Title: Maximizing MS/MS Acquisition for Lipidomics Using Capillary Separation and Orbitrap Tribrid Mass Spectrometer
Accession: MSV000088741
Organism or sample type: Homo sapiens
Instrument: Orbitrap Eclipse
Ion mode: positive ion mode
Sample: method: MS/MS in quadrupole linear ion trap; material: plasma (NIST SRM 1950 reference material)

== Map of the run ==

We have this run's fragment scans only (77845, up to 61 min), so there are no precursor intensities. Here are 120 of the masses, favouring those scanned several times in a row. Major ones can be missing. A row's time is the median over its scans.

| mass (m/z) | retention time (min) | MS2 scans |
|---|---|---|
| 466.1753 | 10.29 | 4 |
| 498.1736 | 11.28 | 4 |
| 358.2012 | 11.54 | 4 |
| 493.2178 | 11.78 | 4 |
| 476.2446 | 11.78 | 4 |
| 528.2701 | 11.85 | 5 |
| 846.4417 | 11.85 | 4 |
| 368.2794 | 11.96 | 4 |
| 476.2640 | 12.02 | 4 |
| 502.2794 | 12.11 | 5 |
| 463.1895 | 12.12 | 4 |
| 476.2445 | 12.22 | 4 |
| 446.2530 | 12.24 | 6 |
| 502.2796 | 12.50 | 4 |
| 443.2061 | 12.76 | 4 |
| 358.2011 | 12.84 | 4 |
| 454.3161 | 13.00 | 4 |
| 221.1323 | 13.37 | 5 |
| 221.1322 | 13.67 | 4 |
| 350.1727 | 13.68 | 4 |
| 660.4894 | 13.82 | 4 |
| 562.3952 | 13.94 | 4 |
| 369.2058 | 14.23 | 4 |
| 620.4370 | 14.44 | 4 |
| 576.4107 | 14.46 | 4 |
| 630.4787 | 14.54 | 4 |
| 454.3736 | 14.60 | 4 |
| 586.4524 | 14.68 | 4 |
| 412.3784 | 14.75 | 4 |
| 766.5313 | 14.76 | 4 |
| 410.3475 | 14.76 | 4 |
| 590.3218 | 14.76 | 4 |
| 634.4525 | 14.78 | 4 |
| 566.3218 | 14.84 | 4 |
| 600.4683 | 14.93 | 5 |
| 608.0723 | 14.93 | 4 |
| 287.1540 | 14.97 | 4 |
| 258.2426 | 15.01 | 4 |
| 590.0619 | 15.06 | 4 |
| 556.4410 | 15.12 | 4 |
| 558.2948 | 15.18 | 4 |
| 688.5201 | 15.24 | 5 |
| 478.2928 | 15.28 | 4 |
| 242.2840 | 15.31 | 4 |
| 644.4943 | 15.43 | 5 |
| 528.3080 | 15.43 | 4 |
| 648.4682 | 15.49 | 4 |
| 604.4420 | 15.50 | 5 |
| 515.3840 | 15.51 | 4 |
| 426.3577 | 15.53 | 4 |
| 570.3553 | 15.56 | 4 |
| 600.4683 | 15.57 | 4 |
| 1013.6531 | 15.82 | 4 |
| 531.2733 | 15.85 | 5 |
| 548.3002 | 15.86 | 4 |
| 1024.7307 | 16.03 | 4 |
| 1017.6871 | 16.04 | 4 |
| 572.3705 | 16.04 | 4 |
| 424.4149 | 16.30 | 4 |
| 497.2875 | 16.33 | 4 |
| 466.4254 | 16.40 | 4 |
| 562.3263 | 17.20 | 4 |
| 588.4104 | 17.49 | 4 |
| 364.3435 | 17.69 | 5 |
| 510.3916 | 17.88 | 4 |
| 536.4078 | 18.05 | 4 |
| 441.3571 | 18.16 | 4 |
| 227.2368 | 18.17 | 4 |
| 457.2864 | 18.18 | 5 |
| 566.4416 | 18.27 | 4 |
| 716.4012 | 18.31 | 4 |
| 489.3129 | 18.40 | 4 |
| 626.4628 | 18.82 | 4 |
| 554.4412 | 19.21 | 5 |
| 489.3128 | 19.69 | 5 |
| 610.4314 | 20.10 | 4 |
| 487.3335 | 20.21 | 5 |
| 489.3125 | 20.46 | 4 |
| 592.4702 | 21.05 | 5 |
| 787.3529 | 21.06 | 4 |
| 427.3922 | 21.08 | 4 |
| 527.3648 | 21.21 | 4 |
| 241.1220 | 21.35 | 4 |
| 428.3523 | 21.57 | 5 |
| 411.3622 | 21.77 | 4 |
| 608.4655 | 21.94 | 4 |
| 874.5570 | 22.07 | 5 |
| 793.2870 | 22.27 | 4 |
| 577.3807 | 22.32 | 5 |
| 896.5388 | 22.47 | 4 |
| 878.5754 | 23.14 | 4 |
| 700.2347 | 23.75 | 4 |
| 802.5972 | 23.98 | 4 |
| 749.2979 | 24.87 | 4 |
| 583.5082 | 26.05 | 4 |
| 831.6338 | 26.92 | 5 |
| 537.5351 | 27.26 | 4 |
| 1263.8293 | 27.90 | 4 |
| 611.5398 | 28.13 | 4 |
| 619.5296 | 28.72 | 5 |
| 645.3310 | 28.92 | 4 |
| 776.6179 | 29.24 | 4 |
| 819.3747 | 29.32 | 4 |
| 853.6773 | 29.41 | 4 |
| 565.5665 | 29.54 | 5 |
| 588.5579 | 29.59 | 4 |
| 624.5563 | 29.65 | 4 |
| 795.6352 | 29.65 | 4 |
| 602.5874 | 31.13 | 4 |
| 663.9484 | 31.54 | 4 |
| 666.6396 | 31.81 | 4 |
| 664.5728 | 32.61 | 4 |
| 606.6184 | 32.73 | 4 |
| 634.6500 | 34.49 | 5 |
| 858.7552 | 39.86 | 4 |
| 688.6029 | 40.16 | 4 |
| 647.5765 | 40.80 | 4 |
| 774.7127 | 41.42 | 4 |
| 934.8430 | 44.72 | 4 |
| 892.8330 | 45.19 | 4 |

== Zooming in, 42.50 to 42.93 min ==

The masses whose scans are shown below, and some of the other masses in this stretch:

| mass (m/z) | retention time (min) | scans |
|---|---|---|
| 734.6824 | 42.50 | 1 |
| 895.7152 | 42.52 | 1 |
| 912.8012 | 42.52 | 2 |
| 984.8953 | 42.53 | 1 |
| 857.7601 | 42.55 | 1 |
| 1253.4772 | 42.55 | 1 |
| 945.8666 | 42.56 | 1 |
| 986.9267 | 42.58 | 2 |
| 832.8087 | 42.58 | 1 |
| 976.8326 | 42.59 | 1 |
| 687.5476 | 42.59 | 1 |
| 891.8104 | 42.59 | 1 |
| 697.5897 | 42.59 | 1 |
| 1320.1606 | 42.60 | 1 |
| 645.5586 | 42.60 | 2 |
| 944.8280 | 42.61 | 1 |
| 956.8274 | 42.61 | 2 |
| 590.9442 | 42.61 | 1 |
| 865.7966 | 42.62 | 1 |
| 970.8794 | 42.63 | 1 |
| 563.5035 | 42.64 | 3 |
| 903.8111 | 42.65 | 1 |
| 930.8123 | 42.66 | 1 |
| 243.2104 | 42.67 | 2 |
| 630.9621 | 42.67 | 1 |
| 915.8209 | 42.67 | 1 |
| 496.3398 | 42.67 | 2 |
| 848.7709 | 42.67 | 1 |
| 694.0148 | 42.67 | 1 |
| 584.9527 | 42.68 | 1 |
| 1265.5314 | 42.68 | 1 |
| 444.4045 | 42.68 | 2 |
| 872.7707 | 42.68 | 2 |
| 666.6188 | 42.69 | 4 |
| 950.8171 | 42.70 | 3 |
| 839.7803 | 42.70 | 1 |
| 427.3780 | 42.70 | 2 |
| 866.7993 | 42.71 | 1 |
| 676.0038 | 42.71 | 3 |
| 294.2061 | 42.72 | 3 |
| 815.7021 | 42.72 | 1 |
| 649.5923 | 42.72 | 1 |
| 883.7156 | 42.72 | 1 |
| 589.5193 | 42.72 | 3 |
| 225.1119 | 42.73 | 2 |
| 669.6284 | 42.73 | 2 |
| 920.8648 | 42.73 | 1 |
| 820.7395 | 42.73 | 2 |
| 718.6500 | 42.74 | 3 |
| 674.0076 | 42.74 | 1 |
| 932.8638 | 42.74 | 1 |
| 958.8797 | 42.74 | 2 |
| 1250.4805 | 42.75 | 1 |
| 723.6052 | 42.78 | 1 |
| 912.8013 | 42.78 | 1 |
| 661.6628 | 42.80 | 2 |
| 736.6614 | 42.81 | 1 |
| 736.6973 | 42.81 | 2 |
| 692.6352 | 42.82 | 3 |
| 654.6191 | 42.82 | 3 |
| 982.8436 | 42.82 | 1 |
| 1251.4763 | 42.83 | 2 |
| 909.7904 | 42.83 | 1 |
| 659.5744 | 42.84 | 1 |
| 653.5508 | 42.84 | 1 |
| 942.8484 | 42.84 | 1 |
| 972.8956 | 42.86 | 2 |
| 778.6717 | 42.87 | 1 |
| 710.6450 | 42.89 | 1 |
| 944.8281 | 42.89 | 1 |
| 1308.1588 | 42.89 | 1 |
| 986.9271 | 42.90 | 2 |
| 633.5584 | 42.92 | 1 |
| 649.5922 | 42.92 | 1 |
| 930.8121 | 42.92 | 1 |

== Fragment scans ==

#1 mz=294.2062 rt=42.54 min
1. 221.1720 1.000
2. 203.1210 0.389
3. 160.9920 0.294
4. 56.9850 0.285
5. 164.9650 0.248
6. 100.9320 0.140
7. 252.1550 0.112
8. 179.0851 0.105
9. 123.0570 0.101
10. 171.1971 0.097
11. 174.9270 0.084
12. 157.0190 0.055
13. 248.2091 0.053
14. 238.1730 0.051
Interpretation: Tentative composition C17H28NO3+. A better scan would help confirm this. Some main peaks are unassigned, so the spectrum may be mixed.

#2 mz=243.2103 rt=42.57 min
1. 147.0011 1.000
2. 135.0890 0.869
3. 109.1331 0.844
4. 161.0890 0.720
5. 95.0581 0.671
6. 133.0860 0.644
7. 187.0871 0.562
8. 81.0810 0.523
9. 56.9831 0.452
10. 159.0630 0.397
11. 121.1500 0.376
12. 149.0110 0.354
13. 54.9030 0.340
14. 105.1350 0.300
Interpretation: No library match. No confident formula.

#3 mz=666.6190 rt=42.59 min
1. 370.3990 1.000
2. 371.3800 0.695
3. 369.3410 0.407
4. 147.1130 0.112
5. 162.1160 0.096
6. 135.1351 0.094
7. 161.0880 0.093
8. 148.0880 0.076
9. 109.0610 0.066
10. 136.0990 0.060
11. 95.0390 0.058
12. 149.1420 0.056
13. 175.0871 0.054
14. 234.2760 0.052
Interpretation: The ion is C45H80NO2+. A better scan would help confirm this. Some main peaks are unassigned, so the spectrum may be mixed.

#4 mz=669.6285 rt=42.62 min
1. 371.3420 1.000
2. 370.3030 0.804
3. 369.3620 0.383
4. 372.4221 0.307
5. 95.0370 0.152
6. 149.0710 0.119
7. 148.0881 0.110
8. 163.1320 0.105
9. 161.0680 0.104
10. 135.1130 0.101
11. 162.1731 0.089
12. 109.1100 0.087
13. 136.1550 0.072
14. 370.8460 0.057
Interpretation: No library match. No confident formula.

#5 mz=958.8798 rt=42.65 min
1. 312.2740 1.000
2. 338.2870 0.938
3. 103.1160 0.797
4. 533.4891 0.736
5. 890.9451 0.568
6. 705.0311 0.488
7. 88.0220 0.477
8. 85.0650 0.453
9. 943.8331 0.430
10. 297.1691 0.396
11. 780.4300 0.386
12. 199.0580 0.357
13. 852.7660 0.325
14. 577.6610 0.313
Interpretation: Tentative composition C61H116NO6+. Some main peaks are unassigned, so the spectrum may be mixed.

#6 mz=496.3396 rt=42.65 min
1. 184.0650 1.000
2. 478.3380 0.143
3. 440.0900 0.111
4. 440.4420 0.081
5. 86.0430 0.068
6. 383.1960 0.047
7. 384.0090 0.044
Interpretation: Tentative composition C24H51NO7P+.

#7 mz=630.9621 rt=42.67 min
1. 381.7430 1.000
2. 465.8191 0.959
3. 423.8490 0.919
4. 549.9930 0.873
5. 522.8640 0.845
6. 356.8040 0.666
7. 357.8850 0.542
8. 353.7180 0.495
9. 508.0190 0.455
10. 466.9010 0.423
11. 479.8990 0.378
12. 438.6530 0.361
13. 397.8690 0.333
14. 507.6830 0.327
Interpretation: Likely inorganic or metal-containing ion.

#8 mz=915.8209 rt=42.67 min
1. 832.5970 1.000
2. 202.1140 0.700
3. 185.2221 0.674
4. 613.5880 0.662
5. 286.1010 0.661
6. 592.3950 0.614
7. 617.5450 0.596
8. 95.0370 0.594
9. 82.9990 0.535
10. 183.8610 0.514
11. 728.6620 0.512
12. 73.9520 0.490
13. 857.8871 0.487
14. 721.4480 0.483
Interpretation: Tentative composition C58H108NO6+. The selected precursor is its M+1 isotope peak.

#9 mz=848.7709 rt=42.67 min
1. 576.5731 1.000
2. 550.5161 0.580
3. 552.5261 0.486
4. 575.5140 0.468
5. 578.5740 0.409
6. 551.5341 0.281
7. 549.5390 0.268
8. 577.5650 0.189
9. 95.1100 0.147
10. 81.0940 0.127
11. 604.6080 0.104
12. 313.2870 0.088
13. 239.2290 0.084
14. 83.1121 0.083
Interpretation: Tentative composition C53H102NO6+.

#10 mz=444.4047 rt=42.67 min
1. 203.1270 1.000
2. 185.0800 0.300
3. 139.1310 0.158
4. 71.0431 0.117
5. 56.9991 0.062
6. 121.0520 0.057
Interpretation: C26H54NO4+; most likely C26H50O4 as [M+NH4]+. No structure assigned. A better scan would help confirm this.
Ranked candidates for C26H50O4 [M+NH4]+: 0.20 bis (2ethylhexyl) sebacate, CCCCC(CC)COC(=O)CCCCCCCCC(=O)OCC(CC)CCCC; 0.08 Dioctyl sebacate, CCCCCCCCOC(=O)CCCCCCCCC(=O)OCCCCCCCC; 0.72 something else
Annotated peaks: 203.1270 C10H19O4+

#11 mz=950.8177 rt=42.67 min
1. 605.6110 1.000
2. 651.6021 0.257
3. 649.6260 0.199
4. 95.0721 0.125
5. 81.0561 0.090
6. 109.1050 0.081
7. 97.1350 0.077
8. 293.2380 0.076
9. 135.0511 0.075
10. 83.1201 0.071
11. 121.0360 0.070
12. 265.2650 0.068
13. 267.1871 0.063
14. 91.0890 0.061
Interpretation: The ion is C61H108NO6+. Class: Glycerolipids.
Annotated peaks: 649.6260 C46H81O+

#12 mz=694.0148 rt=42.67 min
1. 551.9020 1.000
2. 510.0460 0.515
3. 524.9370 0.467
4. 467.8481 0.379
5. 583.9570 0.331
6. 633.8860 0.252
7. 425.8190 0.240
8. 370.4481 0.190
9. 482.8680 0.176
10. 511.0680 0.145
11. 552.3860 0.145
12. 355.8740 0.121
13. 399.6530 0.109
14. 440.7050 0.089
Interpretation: Likely inorganic or metal-containing ion.

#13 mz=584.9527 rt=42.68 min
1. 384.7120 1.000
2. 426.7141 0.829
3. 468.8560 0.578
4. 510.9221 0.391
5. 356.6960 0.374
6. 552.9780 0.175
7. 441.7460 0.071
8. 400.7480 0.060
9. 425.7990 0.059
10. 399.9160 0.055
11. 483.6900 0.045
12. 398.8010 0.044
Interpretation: Likely inorganic or metal-containing ion.

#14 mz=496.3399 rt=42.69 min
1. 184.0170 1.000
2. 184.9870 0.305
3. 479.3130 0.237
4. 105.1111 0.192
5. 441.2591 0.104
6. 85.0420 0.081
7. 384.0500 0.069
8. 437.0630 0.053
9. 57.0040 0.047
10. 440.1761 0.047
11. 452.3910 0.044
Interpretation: Tentative composition C24H51NO7P+. A better scan would help confirm this.

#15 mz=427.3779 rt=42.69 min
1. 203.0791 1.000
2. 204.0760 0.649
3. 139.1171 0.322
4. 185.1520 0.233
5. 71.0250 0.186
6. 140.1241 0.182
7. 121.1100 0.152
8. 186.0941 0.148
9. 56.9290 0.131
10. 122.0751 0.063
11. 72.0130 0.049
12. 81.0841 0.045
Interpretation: The ion is C26H51O4+. A better scan would help confirm this. Some main peaks are unassigned, so the spectrum may be mixed.

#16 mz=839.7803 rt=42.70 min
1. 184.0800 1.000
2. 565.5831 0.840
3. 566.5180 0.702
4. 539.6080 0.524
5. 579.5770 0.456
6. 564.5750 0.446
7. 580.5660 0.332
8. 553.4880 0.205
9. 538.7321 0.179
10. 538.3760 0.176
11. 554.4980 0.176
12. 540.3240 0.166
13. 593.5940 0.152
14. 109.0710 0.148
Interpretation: Tentative composition C51H103N2O6+. This ion alone may not settle the call.

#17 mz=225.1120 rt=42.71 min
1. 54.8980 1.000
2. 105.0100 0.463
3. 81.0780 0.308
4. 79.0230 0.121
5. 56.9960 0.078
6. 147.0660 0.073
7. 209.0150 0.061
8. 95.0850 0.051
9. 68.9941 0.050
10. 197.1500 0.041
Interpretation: The ion is C12H17O4+. A better scan would help confirm this.

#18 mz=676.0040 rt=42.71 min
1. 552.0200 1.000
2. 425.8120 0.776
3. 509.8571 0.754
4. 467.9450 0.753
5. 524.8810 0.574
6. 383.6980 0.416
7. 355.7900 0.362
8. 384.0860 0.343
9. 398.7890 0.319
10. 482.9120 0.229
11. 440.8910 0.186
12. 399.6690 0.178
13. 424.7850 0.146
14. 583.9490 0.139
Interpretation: Likely inorganic or metal-containing ion.

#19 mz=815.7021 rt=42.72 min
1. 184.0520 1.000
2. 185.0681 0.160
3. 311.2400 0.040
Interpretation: C47H96N2O6P+; most likely C47H95N2O6P as [M+H]+. No structure assigned. A better scan would help confirm this.
Annotated peaks: 185.0681 C4H14N2O4P+

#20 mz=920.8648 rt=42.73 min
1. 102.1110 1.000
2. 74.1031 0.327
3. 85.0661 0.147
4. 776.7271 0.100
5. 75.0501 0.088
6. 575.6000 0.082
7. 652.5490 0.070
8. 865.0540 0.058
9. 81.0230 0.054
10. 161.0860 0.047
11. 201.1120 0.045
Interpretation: Tentative composition C58H114NO6+. Some main peaks are unassigned, so the spectrum may be mixed.

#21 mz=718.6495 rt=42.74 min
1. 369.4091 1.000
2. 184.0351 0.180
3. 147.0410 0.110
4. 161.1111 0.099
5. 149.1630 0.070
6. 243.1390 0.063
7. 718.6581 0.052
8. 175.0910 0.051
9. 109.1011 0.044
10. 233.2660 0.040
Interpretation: Probably CE 22:4, C49H80O2, as [M+NH4]+. A better scan would help confirm this.
Annotated peaks: 109.1011 C8H13+; 369.4091 C25H53O+

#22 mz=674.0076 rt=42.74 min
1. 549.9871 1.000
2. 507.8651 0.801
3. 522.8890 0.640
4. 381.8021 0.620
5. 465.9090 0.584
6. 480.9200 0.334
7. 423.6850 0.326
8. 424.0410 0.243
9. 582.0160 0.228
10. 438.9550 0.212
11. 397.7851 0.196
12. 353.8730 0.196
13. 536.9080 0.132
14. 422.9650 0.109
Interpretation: Likely inorganic or metal-containing ion.

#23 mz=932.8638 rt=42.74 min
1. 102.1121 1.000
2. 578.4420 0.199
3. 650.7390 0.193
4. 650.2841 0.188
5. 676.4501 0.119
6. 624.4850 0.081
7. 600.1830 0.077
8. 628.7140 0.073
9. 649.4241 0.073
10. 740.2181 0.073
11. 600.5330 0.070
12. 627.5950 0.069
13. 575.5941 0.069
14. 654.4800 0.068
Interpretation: Tentative composition C59H114NO6+.

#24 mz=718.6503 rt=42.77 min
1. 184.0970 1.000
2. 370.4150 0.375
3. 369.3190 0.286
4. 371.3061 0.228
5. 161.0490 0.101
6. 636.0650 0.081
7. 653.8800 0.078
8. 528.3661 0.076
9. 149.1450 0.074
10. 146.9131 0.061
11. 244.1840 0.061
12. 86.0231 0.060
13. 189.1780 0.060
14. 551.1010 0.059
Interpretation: The ion is C49H84NO2+. A better scan would help confirm this. Some main peaks are unassigned, so the spectrum may be mixed.

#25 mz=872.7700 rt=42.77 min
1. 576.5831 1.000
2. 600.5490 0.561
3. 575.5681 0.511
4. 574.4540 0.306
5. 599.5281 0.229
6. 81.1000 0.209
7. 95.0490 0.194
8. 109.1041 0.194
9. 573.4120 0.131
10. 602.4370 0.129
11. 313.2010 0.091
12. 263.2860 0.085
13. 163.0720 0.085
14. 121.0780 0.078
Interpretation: Tentative composition C55H102NO6+.

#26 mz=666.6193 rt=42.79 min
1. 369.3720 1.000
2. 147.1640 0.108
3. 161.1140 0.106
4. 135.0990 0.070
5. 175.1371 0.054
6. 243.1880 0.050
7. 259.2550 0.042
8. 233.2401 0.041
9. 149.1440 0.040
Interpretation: Probably CE 18:2, C45H76O2, as [M+NH4]+. A better scan would help confirm this.
Annotated peaks: 369.3720 C24H49O2+

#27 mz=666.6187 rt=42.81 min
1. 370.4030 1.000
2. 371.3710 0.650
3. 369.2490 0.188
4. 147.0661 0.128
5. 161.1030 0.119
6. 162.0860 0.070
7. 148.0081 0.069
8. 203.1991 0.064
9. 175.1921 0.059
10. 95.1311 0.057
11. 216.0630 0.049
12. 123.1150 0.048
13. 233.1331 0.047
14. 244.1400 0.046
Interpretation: The ion is C45H80NO2+. A better scan would help confirm this. Some main peaks are unassigned, so the spectrum may be mixed.

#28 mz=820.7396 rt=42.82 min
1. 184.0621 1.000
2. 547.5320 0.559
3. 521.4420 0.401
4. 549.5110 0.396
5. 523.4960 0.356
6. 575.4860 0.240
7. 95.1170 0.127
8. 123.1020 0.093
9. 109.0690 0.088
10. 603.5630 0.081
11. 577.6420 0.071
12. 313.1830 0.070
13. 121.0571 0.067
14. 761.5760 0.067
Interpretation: Tentative composition C51H98NO6+.
Annotated peaks: 521.4420 C32H59NO4+•

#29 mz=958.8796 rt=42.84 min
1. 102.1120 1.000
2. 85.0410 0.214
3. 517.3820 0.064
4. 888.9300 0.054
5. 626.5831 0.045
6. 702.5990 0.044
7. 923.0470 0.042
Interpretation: Tentative composition C61H116NO6+.

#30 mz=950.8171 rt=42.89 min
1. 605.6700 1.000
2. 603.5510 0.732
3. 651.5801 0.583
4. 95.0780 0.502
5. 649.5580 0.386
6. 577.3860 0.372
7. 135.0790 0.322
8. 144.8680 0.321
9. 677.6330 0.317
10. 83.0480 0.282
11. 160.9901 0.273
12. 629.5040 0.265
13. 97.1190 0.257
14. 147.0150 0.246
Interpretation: Tentative composition C61H108NO6+.

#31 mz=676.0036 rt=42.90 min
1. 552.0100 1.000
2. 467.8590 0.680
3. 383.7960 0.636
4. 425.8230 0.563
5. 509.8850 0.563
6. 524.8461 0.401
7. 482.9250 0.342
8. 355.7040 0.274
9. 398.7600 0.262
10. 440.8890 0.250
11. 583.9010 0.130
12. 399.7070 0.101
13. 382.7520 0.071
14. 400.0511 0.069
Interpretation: Likely inorganic or metal-containing ion.

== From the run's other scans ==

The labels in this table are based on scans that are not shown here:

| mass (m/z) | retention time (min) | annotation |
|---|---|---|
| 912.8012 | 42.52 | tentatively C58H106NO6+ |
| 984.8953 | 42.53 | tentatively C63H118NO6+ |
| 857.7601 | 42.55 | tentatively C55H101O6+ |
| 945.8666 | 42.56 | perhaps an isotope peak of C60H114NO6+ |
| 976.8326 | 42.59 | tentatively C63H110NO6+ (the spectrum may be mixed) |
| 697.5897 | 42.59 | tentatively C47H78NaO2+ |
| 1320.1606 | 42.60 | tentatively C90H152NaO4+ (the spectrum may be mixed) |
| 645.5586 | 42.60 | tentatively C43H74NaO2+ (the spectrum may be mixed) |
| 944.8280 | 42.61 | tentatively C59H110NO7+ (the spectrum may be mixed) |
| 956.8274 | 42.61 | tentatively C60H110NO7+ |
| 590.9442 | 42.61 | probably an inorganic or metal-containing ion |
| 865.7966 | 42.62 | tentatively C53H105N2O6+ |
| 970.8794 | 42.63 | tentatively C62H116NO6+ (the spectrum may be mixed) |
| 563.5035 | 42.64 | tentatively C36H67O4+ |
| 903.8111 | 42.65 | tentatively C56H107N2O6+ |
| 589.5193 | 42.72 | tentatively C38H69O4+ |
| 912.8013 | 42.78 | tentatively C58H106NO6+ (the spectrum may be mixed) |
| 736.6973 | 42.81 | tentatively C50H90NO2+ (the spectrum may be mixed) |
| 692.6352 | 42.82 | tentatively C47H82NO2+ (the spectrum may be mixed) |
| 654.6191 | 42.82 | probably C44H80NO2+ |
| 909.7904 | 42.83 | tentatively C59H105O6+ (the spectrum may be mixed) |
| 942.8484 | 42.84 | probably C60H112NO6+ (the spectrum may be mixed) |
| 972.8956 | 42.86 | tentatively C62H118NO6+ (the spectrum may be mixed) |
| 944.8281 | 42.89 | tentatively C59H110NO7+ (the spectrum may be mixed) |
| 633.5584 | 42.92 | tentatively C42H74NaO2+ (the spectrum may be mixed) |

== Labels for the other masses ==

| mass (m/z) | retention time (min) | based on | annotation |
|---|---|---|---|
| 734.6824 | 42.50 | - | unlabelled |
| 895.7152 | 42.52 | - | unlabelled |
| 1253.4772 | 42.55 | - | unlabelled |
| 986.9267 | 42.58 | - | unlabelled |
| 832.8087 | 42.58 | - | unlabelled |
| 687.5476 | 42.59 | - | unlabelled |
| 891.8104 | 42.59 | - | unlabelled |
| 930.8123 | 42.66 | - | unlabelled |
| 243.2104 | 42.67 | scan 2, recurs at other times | unlabelled (perhaps background, or a peak's tail) |
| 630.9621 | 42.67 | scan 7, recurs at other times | probably an inorganic or metal-containing ion (perhaps background, or a peak's tail) |
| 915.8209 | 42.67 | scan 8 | perhaps an isotope peak of C58H108NO6+ |
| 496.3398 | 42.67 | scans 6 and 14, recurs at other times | tentatively C24H51NO7P+ (perhaps background, or a peak's tail) |
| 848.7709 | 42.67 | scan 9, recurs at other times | tentatively C53H102NO6+ (perhaps background, or a peak's tail) |
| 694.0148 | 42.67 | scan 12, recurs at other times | probably an inorganic or metal-containing ion (perhaps background, or a peak's tail) |
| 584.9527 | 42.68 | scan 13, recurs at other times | probably an inorganic or metal-containing ion (perhaps background, or a peak's tail) |
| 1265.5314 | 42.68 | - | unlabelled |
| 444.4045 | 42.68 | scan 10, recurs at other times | probably C26H50O4 [M+NH4]+ (perhaps background, or a peak's tail) |
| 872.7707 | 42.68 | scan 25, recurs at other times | tentatively C55H102NO6+ (perhaps background, or a peak's tail) |
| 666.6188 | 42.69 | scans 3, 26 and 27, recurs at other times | likely CE 18:2, C45H76O2 [M+NH4]+ (perhaps background, or a peak's tail) |
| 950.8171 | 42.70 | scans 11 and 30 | C61H108NO6+ |
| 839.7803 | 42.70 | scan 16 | tentatively C51H103N2O6+ |
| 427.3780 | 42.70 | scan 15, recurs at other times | probably C26H51O4+ (the spectrum may be mixed) (perhaps background, or a peak's tail) |
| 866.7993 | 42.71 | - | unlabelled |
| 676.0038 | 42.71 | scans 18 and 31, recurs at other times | probably an inorganic or metal-containing ion (perhaps background, or a peak's tail) |
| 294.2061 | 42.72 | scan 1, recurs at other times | tentatively C17H28NO3+ (the spectrum may be mixed) (perhaps background, or a peak's tail) |
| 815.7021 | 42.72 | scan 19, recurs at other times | probably C47H95N2O6P [M+H]+ (perhaps background, or a peak's tail) |
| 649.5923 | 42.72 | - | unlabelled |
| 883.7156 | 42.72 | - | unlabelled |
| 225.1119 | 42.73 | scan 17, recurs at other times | probably C12H17O4+ (perhaps background, or a peak's tail) |
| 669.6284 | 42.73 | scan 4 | unlabelled |
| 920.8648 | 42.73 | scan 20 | tentatively C58H114NO6+ (the spectrum may be mixed) |
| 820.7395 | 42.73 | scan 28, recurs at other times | tentatively C51H98NO6+ (perhaps background, or a peak's tail) |
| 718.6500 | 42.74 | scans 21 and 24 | likely CE 22:4, C49H80O2 [M+NH4]+ |
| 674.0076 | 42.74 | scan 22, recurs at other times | probably an inorganic or metal-containing ion (perhaps background, or a peak's tail) |
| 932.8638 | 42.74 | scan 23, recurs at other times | tentatively C59H114NO6+ (perhaps background, or a peak's tail) |
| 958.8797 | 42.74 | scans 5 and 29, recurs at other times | tentatively C61H116NO6+ (the spectrum may be mixed) (perhaps background, or a peak's tail) |
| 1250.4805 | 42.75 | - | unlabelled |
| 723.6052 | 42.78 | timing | probably [M+Na]+ of the molecule that gives 718.6500 (likely CE 22:4) |
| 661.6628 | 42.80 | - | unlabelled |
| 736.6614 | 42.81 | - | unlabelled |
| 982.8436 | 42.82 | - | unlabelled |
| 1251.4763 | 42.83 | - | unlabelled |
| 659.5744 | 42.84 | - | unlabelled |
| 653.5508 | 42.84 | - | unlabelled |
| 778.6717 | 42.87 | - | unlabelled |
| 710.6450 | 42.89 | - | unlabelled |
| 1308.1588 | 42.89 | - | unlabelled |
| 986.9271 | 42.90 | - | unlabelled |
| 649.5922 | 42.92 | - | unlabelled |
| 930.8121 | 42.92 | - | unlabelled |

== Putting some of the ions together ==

- At 42.74 min, 2 masses probably come from one molecule, likely CE 22:4 (C49H80O2): 718.6500 [M+NH4]+ and 723.6052 [M+Na]+.